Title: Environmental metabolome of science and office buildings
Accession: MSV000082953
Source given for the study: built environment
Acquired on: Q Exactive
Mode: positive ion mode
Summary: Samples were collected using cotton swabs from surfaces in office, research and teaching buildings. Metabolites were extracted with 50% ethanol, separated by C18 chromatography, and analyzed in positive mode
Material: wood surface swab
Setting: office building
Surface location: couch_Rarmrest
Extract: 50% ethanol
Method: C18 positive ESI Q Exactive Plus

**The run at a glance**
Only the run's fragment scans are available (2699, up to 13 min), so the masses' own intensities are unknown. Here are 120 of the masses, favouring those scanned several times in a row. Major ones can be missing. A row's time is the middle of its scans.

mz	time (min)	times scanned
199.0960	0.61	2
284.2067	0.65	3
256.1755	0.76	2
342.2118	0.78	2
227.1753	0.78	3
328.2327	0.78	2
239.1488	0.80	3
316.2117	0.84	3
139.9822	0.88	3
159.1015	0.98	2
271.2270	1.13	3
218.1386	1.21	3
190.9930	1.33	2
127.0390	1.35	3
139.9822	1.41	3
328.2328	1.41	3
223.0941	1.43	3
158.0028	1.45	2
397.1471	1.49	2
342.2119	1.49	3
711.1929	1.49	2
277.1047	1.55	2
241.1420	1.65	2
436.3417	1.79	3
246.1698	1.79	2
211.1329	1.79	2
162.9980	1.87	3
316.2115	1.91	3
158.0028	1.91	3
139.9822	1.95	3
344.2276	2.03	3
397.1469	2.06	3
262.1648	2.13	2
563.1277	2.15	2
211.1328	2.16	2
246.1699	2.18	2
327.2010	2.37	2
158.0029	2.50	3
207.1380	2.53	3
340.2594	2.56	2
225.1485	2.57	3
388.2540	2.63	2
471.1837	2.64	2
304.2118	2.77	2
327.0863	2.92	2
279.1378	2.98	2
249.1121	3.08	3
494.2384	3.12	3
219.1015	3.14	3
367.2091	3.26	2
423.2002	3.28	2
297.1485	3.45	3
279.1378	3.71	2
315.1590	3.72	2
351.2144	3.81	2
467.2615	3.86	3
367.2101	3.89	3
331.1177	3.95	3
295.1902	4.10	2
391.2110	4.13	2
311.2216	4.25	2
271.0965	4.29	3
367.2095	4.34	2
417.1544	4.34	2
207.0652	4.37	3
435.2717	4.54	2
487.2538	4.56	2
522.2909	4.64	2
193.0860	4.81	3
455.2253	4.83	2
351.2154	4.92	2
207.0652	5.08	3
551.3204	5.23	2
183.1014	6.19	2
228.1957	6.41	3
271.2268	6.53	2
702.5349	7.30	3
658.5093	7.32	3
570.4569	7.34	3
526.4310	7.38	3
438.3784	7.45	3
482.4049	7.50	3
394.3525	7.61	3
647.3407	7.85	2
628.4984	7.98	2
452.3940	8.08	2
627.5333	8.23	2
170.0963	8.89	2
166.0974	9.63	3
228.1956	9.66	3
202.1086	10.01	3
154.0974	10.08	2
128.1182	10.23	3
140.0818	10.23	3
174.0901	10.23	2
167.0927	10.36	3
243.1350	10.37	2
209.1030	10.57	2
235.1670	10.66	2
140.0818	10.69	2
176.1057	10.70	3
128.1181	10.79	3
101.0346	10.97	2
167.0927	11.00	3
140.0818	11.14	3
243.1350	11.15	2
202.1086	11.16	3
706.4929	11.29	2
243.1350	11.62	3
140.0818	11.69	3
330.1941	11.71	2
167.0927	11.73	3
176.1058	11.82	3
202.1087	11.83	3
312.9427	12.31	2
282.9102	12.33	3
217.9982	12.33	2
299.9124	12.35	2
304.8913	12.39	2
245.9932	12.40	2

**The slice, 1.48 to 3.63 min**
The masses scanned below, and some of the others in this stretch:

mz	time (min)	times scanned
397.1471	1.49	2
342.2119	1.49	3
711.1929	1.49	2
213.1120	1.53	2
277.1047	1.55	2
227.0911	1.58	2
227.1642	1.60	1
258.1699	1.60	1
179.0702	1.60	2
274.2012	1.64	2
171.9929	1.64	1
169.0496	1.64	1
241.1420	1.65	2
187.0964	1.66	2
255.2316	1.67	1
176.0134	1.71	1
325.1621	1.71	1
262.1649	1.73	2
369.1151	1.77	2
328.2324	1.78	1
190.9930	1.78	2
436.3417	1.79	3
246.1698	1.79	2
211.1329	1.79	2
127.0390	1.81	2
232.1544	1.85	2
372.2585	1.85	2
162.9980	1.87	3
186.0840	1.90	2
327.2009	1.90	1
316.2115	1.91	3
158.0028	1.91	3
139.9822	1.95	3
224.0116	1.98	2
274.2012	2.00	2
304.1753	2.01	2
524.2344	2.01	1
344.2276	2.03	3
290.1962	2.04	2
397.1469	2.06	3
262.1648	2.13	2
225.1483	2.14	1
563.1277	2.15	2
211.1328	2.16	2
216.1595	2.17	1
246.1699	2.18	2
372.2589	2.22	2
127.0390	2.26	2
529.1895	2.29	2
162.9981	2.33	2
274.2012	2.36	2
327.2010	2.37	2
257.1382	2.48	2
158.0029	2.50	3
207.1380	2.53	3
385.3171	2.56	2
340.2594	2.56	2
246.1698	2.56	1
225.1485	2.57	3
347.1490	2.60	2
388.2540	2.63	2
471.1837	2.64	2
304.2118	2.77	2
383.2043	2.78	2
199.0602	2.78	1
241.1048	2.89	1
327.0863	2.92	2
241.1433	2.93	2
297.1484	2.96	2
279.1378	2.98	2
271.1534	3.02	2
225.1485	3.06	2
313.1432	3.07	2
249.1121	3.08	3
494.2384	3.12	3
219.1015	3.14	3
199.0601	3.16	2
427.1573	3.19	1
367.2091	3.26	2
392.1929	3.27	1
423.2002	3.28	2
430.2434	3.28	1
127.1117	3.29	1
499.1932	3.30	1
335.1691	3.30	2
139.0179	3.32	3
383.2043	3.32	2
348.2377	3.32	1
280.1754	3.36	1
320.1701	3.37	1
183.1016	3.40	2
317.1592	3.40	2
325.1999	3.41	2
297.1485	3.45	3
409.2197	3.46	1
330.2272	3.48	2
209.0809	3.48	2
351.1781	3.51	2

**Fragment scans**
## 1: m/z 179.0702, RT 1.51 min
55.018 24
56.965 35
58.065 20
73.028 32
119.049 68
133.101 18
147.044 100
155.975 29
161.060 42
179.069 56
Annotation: Ion C10H11O3+, likely [M+H]+ of C10H10O3; structure open. (p = 0.96).
Fragment ions:
55.018 C3H3O+ loss of C7H8O2
73.028 C3H5O2+ loss of C7H6O
119.049 C8H7O+ loss of C2H4O2
147.044 C9H7O2+ loss of CH4O
161.060 C10H9O2+ loss of H2O
179.069 C10H11O3+ (precursor)
Ranked candidates for C10H10O3 [M+H]+:
Coniferyl aldehyde, COc1cc(C=CC=O)ccc1O: 0.22
3-(3-hydroxy-4-methoxyphenyl)prop-2-enal, COc1ccc(C=CC=O)cc1O: 0.06
Methyl 4-hydroxycinnamate, COC(=O)C=Cc1ccc(O)cc1: 0.03
not listed: 0.69

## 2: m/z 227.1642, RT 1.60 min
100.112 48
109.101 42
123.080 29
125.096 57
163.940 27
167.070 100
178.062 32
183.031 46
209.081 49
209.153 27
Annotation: Ion C13H23O3+, likely [M+H]+ of C13H22O3; structure open.

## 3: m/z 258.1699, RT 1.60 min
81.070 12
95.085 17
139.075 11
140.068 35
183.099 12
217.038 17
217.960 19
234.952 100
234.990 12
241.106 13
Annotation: Best ion formula, uncertain: C13H24NO4+. Some main peaks are unassigned, so the spectrum may be mixed.

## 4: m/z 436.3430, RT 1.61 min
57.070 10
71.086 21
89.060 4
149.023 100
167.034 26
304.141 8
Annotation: Ion C26H46NO4+, likely [M+NH4]+ of C26H42O4; structure open. (p = 0.90).
Fragment ions:
57.070 C4H9+
71.086 C5H11+
149.023 C8H5O3+
167.034 C8H7O4+
Ranked candidates for C26H42O4 [M+NH4]+:
Dinonyl phthalate, CCCCCCCCCOC(=O)c1ccccc1C(=O)OCCCCCCCCC: 0.11
Octyl decyl phthalate, CCCCCCCCCCOC(=O)c1ccccc1C(=O)OCCCCCCCC: 0.05
1-O-heptyl 2-O-undecyl benzene-1,2-dicarboxylate, CCCCCCCCCCCOC(=O)c1ccccc1C(=O)OCCCCCCC: 0.04
bis(2-ethylheptyl) benzene-1,2-dicarboxylate, CCCCCC(CC)COC(=O)c1ccccc1C(=O)OCC(CC)CCCCC: 0.03
not listed: 0.77

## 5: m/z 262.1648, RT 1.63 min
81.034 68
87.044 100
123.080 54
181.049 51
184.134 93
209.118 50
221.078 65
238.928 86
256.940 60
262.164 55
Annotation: The ion is C12H24NO5+. (p = 0.99).
Fragment ions:
81.034 C5H5O+
87.044 C4H7O2+ loss of C8H17NO3
123.080 C8H11O+
184.134 C10H18NO2+ loss of C2H6O3
209.118 C12H17O3+ loss of 2 H2O + NH3
262.164 C12H24NO5+ (precursor)

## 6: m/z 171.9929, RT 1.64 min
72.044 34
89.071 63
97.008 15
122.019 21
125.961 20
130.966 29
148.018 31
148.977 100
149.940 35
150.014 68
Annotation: Likely inorganic or metal-containing ion. (p = 0.80)

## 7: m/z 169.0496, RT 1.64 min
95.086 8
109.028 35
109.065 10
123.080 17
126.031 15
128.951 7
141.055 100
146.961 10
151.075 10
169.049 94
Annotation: Ion C8H9O4+, likely [M+H]+ of C8H8O4; structure open. (p = 0.98).
Fragment ions:
109.028 C6H5O2+ loss of C2H4O2
126.031 C6H6O3+•
141.055 C7H9O3+ loss of CO
169.049 C8H9O4+ (precursor)
Ranked candidates for C8H8O4 [M+H]+:
2,6-Dimethoxyquinone, COC1=CC(=O)C=C(OC)C1=O: 0.18
2,5-Dimethoxy-1,4-benzoquinone, COC1=CC(=O)C(OC)=CC1=O: 0.14
4,5-dimethoxycyclohexa-3,5-diene-1,2-dione, COC1=CC(=O)C(=O)C=C1OC: 0.05
3,5-dimethoxycyclohexa-3,5-diene-1,2-dione, COC1=CC(=O)C(=O)C(OC)=C1: 0.04
not listed: 0.59

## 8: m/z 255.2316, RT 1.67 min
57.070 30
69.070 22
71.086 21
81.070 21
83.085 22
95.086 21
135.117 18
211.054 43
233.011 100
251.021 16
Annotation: The ion is C16H31O2+. (p = 1.00).
Fragment ions:
57.070 C4H9+ loss of C12H22O2
69.070 C5H9+ loss of C11H22O2
71.086 C5H11+ loss of C11H20O2
81.070 C6H9+ loss of C10H22O2
83.085 C6H11+ loss of C10H20O2
95.086 C7H11+ loss of C9H20O2
135.117 C10H15+

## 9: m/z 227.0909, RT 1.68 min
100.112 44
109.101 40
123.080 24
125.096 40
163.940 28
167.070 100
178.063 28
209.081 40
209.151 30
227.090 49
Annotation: Ion C11H15O5+, likely [M+H]+ of C11H14O5; structure open. (p = 0.75).
Fragment ions:
109.101 C8H13+ loss of C3H2O5
123.080 C8H11O+ loss of C3H4O4
125.096 C8H13O+ loss of C3H2O4
167.070 C9H11O3+ loss of C2H4O2
178.063 C10H10O3+•
209.081 C11H13O4+ loss of H2O
227.090 C11H15O5+ (precursor)

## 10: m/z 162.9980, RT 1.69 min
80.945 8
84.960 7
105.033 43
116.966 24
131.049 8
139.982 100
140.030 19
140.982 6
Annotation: Likely inorganic or metal-containing ion. This scan alone may not settle the call. (p = 0.78)

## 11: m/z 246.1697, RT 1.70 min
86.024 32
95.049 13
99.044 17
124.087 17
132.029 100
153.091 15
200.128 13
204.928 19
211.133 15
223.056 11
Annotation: The ion is C12H24NO4+. (p = 0.95).
Fragment ions:
95.049 C6H7O+
99.044 C5H7O2+ loss of C7H17NO2
153.091 C9H13O2+
200.128 C10H18NO3+ loss of C2H6O
211.133 C12H19O3+ loss of H2O + NH3

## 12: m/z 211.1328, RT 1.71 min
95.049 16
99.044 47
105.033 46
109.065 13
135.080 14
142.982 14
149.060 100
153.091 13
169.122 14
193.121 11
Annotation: The ion is C12H19O3+. (p = 1.00).
Fragment ions:
95.049 C6H7O+ loss of C6H12O2
99.044 C5H7O2+ loss of C7H12O
105.033 C7H5O+
109.065 C7H9O+ loss of C5H10O2
135.080 C9H11O+ loss of C3H8O2
149.060 C9H9O2+
153.091 C9H13O2+ loss of C3H6O
169.122 C10H17O2+ loss of C2H2O
193.121 C12H17O2+ loss of H2O

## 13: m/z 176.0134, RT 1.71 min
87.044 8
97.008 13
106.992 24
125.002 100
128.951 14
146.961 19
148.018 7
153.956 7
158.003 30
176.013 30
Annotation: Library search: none. No confident formula. Precursor loses H2O to 158.003.

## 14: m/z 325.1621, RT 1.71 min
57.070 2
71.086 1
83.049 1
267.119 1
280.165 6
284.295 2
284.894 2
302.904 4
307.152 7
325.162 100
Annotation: Ion C15H26NaO6+, likely [M+Na]+ of C15H26O6; structure open. (p = 0.94).
Fragment ions:
57.070 C4H9+
71.086 C5H11+
83.049 C5H7O+
267.119 C12H20NaO5+ loss of C3H6O
307.152 C15H24NaO5+ loss of H2O
325.162 C15H26NaO6+ (precursor)

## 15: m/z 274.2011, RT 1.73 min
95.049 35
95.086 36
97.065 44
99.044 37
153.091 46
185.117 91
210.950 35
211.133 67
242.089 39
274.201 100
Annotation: Ion C14H28NO4+, likely [M+NH4]+ of C14H24O4; structure open. (p = 0.72).
Fragment ions:
95.049 C6H7O+
95.086 C7H11+ loss of C7H17NO4
97.065 C6H9O+ loss of C8H19NO3
99.044 C5H7O2+ loss of C9H21NO2
185.117 C10H17O3+ loss of C4H11NO
211.133 C12H19O3+
274.201 C14H28NO4+ (precursor)

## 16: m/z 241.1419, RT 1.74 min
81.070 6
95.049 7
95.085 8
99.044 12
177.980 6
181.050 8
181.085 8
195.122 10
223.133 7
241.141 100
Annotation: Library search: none. No confident formula. Fragments with one fitting formula: 99.044 C5H7O2+, 95.085 C7H11+, 95.049 C6H7O+, 81.070 C6H9+.

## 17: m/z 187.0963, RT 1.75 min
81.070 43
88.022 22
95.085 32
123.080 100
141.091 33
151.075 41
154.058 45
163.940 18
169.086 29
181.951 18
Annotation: Ion C9H15O4+, likely [M+H]+ of C9H14O4; structure open. (p = 0.95).
Fragment ions:
81.070 C6H9+ loss of C3H6O4
95.085 C7H11+ loss of C2H4O4
123.080 C8H11O+ loss of CH2O2 + H2O
141.091 C8H13O2+ loss of CH2O2
151.075 C9H11O2+ loss of 2 H2O
169.086 C9H13O3+ loss of H2O

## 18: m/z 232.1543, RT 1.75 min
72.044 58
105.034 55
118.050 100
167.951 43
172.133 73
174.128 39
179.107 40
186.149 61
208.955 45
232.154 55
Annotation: The ion is C11H22NO4+. (p = 0.97).
Fragment ions:
72.044 C3H6NO+ loss of C8H16O3
105.034 C7H5O+
118.050 C4H8NO3+ loss of C7H14O
172.133 C9H18NO2+ loss of C2H4O2
179.107 C11H15O2+ loss of 2 H2O + NH3
186.149 C10H20NO2+ loss of CH2O2
232.154 C11H22NO4+ (precursor)

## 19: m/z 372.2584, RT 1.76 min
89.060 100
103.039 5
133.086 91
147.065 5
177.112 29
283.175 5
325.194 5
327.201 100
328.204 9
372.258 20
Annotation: Ion C16H38NO8+, likely [M+NH4]+ of C16H34O8; structure open. (p = 0.86). Class: Organooxygen compounds.
Fragment ions:
89.060 C4H9O2+
103.039 C4H7O3+
133.086 C6H13O3+
147.065 C6H11O4+
177.112 C8H17O4+
283.175 C12H27O7+ loss of C4H11NO
327.201 C14H31O8+ loss of C2H7N
372.258 C16H38NO8+ (precursor)

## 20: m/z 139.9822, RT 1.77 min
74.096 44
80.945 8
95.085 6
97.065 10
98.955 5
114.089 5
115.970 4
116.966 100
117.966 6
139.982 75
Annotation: Likely inorganic or metal-containing ion. This scan alone may not settle the call. (p = 0.78)

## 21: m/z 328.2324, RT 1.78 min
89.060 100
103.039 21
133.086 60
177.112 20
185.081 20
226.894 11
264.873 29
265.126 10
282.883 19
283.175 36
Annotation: Ion C14H34NO7+, likely [M+NH4]+ of C14H30O7; structure open. This scan alone may not settle the call. (p = 0.82).
Fragment ions:
89.060 C4H9O2+
103.039 C4H7O3+
133.086 C6H13O3+
177.112 C8H17O4+
283.175 C12H27O7+ loss of C2H7N
Ranked candidates for C14H30O7 [M+NH4]+:
CCOCCOCCOCCOCCOCCOCCO: 0.31
CCC(O)COCCOCCOCCOCCOCCO: 0.03
not listed: 0.66

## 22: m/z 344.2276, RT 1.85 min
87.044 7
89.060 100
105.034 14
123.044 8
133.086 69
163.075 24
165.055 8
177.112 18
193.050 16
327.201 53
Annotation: Best structure, with high confidence: heptaethylene glycol, OCCOCCOCCOCCOCCOCCOCCO (C14H30O8, [M+NH4]+). (p = 0.93). Class: Organooxygen compounds.
Fragment ions:
87.044 C4H7O2+
89.060 C4H9O2+ (piece *CCOCCO)
105.034 C7H5O+
123.044 C7H7O2+
133.086 C6H13O3+ (piece *CCOCCOCCO)
163.075 C10H11O2+
165.055 C9H9O3+
177.112 C8H17O4+ (piece *CCOCCOCCOCCO)
327.201 C14H31O8+ loss of NH3
Ranked candidates for C14H30O8 [M+NH4]+:
heptaethylene glycol, OCCOCCOCCOCCOCCOCCOCCO: 0.93
not listed: 0.07

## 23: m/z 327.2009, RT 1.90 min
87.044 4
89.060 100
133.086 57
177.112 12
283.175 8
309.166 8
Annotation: The ion is C14H31O8+. (p = 1.00).
Fragment ions:
87.044 C4H7O2+
89.060 C4H9O2+
133.086 C6H13O3+ loss of C8H18O5
177.112 C8H17O4+ loss of C6H14O4
283.175 C12H27O7+ loss of C2H4O

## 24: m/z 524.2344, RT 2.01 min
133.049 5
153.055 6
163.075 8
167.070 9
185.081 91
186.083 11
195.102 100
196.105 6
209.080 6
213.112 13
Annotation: Ion C22H38NO13+, likely [M+NH4]+ of C22H34O13; structure open. (p = 0.98).
Fragment ions:
133.049 C5H9O4+
153.055 C8H9O3+
163.075 C10H11O2+
167.070 C9H11O3+
185.081 C9H13O4+
195.102 C11H15O3+
209.080 C11H13O4+
213.112 C11H17O4+

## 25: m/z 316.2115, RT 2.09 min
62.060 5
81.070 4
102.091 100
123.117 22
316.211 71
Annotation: Ion C16H30NO5+, likely [M+H]+ of C16H29NO5; structure open. (p = 0.91). Class: Fatty Acyls.
Fragment ions:
62.060 C2H8NO+
81.070 C6H9+
102.091 C5H12NO+
123.117 C9H15+ loss of C7H15NO5
316.211 C16H30NO5+ (precursor)
Ranked candidates for C16H29NO5 [M+H]+:
COC(=O)CCC(=O)OCCN1C(C)(C)CC(O)CC1(C)C: 0.11
CC1(C)CC(OC(=O)CCCC(=O)O)CC(C)(C)N1CCO (in silico): 0.03
COC(=O)CCC(=O)OC1CC(C)(C)N(CCO)C(C)(C)C1 (in silico): 0.03
not listed: 0.83

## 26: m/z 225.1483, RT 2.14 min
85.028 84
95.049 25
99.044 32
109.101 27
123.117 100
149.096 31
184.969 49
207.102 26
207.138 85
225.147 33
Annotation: The ion is C13H21O3+. (p = 1.00).
Fragment ions:
85.028 C4H5O2+ loss of C9H16O
95.049 C6H7O+ loss of C7H14O2
99.044 C5H7O2+ loss of C8H14O
109.101 C8H13+ loss of C5H8O3
123.117 C9H15+ loss of C4H6O3
149.096 C10H13O+ loss of C3H8O2
207.138 C13H19O2+ loss of H2O
225.147 C13H21O3+ (precursor)

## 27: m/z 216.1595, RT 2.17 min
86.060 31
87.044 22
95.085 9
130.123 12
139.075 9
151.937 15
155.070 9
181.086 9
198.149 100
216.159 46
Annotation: Ion C11H22NO3+, likely [M+H]+ of C11H21NO3; structure open. (p = 0.91).
Fragment ions:
86.060 C4H8NO+ loss of C7H14O2
87.044 C4H7O2+ loss of C7H15NO
95.085 C7H11+ loss of C4H11NO3
130.123 C7H16NO+ loss of C4H6O2
139.075 C8H11O2+
198.149 C11H20NO2+ loss of H2O
216.159 C11H22NO3+ (precursor)

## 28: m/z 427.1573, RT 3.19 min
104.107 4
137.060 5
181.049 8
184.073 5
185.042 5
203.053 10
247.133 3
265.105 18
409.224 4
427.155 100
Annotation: Best ion formula, uncertain: C18H28NaO10+. (p = 0.83).
Fragment ions:
137.060 C8H9O2+
181.049 C9H9O4+
185.042 C6H10NaO5+
203.053 C6H12NaO6+
247.133 C15H19O3+
265.105 C12H18NaO5+ loss of C6H10O5
427.155 C18H28NaO10+ (precursor)

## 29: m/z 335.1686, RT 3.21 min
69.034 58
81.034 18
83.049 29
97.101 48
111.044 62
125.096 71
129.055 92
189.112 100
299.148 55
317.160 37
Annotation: Ion C15H27O8+, likely [M+H]+ of C15H26O8; structure open. (p = 0.84).
Fragment ions:
69.034 C4H5O+
81.034 C5H5O+
83.049 C5H7O+
97.101 C7H13+
111.044 C6H7O2+
125.096 C8H13O+
129.055 C6H9O3+
189.112 C9H17O4+ loss of C6H10O4
299.148 C15H23O6+ loss of 2 H2O
317.160 C15H25O7+ loss of H2O

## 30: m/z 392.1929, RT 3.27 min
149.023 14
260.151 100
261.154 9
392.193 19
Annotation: Reads as magnesium adduct ion (MgC16H33N2O5Cl+). (p = 0.54)

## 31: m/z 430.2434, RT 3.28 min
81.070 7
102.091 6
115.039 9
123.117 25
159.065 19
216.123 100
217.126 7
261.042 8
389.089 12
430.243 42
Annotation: Likely COC(=O)CCC(=O)OCCN1C(C)(C)CC(OC(=O)CCC(=O)OC)CC1(C)C (C21H35NO8, [M+H]+). (p = 0.77).
Fragment ions:
81.070 C6H9+
102.091 C5H12NO+
115.039 C5H7O3+ (piece *C(=O)CCC(=O)OC)
123.117 C9H15+
159.065 C7H11O4+ (piece *CCOC(=O)CCC(=O)OC)
216.123 C10H18NO4+
430.243 C21H36NO8+ (precursor)
Ranked candidates for C21H35NO8 [M+H]+:
COC(=O)CCC(=O)OCCN1C(C)(C)CC(OC(=O)CCC(=O)OC)CC1(C)C: 0.77
not listed: 0.23

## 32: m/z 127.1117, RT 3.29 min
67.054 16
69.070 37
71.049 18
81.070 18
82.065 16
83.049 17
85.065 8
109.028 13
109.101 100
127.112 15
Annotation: Ion C8H15O+, likely [M+H]+ of C8H14O; structure open. (p = 0.85).
Fragment ions:
67.054 C5H7+ loss of C3H8O
69.070 C5H9+ loss of C3H6O
71.049 C4H7O+ loss of C4H8
81.070 C6H9+ loss of C2H6O
83.049 C5H7O+ loss of C3H8
85.065 C5H9O+ loss of C3H6
109.101 C8H13+ loss of H2O
127.112 C8H15O+ (precursor)

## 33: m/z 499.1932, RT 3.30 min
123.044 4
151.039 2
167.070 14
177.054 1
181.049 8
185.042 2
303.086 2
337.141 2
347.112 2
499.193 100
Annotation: Ion C25H32NaO9+, likely [M+Na]+ of C25H32O9; structure open. This scan alone may not settle the call. (p = 0.79).
Fragment ions:
123.044 C7H7O2+
151.039 C8H7O3+
167.070 C9H11O3+
177.054 C10H9O3+
181.049 C9H9O4+
185.042 C6H10NaO5+
303.086 C16H15O6+ loss of C9H17NaO3
337.141 C19H22NaO4+ loss of C6H10O5
347.112 C18H19O7+ loss of C7H13NaO2
499.193 C25H32NaO9+ (precursor)

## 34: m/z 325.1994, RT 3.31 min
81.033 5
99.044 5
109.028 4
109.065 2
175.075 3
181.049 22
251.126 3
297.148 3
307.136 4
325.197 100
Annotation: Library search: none. No confident formula. Fragments with one fitting formula: 109.065 C7H9O+, 109.028 C6H5O2+, 99.044 C5H7O2+.

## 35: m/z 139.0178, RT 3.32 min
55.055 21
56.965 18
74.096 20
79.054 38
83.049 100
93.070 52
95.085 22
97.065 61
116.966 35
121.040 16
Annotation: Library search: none. No confident formula. Fragments with one fitting formula: 55.055 C4H7+.

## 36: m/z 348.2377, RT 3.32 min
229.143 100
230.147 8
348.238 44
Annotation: Best ion formula, uncertain: C17H34NO6+. (p = 0.67).
Fragment ions:
229.143 C12H21O4+ loss of C5H13NO2
348.238 C17H34NO6+ (precursor)

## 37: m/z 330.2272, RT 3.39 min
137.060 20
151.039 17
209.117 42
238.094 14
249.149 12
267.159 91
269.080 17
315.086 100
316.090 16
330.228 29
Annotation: Best ion formula, uncertain: C17H32NO5+. This scan alone may not settle the call.

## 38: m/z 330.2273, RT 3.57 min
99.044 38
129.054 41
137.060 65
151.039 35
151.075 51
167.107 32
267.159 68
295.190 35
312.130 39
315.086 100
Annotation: Ion C17H32NO5+, likely [M+NH4]+ of C17H28O5; structure open. (p = 0.73).
Fragment ions:
99.044 C5H7O2+
129.054 C6H9O3+
137.060 C8H9O2+
151.039 C8H7O3+
151.075 C9H11O2+
167.107 C10H15O2+ loss of C7H17NO3
267.159 C15H23O4+
295.190 C17H27O4+ loss of H2O + NH3
Ranked candidates for C17H28O5 [M+NH4]+:
Arteether, CCOC1OC2OC3(C)CCC4C(C)CCC(C1C)C24OO3: 0.06
ethyl 4-oxo-6-(oxolan-2-yl)-3-(oxolan-2-ylmethyl)hexanoate, CCOC(=O)CC(CC1CCCO1)C(=O)CCC1CCCO1: 0.05
CCOC(=O)C=C(C)CCC(=O)C1(C)CCC(C(C)(C)O)O1: 0.03
not listed: 0.86

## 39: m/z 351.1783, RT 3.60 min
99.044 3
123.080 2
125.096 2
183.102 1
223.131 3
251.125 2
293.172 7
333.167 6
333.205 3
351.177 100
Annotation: Ion C17H28NaO6+, likely [M+Na]+ of C17H28O6; structure open. This scan alone may not settle the call. (p = 0.81).
Fragment ions:
99.044 C5H7O2+
123.080 C8H11O+
125.096 C8H13O+
183.102 C10H15O3+ loss of C7H13NaO3
223.131 C11H20NaO3+ loss of C6H8O3
251.125 C12H20NaO4+ loss of C5H8O2
293.172 C15H26NaO4+ loss of C2H2O2
333.167 C17H26NaO5+ loss of H2O
351.177 C17H28NaO6+ (precursor)

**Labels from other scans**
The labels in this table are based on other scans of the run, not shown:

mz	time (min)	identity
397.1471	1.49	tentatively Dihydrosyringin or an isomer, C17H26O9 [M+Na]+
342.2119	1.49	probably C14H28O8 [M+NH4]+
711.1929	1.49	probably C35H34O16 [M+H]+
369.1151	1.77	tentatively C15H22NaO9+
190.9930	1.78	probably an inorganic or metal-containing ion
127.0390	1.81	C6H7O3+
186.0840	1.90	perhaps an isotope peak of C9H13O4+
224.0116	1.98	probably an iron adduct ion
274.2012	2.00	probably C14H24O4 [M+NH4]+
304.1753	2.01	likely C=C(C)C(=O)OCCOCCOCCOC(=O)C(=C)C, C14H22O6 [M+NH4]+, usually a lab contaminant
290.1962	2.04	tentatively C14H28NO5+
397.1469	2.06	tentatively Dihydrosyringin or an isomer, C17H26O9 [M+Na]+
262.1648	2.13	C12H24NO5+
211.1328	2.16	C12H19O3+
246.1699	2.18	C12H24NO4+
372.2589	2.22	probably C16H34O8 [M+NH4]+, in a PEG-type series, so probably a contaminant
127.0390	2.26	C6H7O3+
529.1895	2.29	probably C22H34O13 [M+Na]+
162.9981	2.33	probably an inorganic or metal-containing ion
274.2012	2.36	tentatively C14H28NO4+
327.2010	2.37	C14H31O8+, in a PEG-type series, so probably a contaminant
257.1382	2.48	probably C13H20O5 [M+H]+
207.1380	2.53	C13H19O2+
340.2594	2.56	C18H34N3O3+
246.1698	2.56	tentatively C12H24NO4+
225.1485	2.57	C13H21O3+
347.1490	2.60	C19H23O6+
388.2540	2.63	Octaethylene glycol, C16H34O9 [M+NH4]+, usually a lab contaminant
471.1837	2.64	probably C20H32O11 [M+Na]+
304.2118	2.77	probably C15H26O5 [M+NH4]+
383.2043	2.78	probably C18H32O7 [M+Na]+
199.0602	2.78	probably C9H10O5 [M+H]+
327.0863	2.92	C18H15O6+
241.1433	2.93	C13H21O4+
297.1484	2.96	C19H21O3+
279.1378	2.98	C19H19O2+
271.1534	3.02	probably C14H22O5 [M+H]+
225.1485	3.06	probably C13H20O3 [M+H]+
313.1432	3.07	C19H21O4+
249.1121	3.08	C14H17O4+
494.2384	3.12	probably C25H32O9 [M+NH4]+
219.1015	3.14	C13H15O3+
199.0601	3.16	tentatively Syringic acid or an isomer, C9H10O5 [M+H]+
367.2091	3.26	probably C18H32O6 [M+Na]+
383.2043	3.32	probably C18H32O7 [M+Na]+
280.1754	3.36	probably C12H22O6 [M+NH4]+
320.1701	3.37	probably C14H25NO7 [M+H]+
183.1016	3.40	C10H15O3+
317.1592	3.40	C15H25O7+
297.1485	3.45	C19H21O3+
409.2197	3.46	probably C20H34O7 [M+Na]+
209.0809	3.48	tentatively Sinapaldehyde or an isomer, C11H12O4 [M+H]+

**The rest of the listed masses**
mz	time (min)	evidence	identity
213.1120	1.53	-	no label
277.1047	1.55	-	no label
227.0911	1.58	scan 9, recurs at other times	probably C11H14O5 [M+H]+ (perhaps background, or a peak's tail)
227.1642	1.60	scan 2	probably C13H22O3 [M+H]+
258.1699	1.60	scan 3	tentatively C13H24NO4+ (the spectrum may be mixed)
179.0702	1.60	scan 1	probably C10H10O3 [M+H]+
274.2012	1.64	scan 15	probably C14H24O4 [M+NH4]+
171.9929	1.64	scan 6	probably an inorganic or metal-containing ion
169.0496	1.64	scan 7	probably C8H8O4 [M+H]+
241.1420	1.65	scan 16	no label
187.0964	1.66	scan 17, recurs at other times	probably C9H14O4 [M+H]+ (perhaps background, or a peak's tail)
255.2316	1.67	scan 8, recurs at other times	C16H31O2+ (perhaps background, or a peak's tail)
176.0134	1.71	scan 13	no label
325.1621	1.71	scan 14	probably C15H26O6 [M+Na]+
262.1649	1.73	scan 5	C12H24NO5+
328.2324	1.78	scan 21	probably C14H30O7 [M+NH4]+, in a PEG-type series, so probably a contaminant
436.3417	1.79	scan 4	probably C26H42O4 [M+NH4]+
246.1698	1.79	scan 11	C12H24NO4+
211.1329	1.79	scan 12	C12H19O3+
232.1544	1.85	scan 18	C11H22NO4+
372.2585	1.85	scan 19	probably C16H34O8 [M+NH4]+, in a PEG-type series, so probably a contaminant
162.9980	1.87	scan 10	probably an inorganic or metal-containing ion
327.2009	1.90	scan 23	C14H31O8+
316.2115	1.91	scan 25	probably C16H29NO5 [M+H]+
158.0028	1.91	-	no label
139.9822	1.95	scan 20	probably an inorganic or metal-containing ion
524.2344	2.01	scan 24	probably C22H34O13 [M+NH4]+
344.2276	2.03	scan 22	heptaethylene glycol, C14H30O8 [M+NH4]+, usually a lab contaminant
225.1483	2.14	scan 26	C13H21O3+
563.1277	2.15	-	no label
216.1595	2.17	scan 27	probably C11H21NO3 [M+H]+
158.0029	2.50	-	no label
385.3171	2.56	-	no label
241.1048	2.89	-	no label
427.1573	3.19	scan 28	tentatively C18H28NaO10+
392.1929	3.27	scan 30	probably a magnesium adduct ion
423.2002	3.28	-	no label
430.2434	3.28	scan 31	likely COC(=O)CCC(=O)OCCN1C(C)(C)CC(OC(=O)CCC(=O)OC)CC1(C)C, C21H35NO8 [M+H]+, usually a lab contaminant
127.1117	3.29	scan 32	probably C8H14O [M+H]+
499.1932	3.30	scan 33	probably C25H32O9 [M+Na]+
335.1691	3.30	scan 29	probably C15H26O8 [M+H]+
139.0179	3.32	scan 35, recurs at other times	no label (perhaps background, or a peak's tail)
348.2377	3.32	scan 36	tentatively C17H34NO6+
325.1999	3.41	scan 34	no label
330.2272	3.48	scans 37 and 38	probably C17H28O5 [M+NH4]+
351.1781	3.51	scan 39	probably C17H28O6 [M+Na]+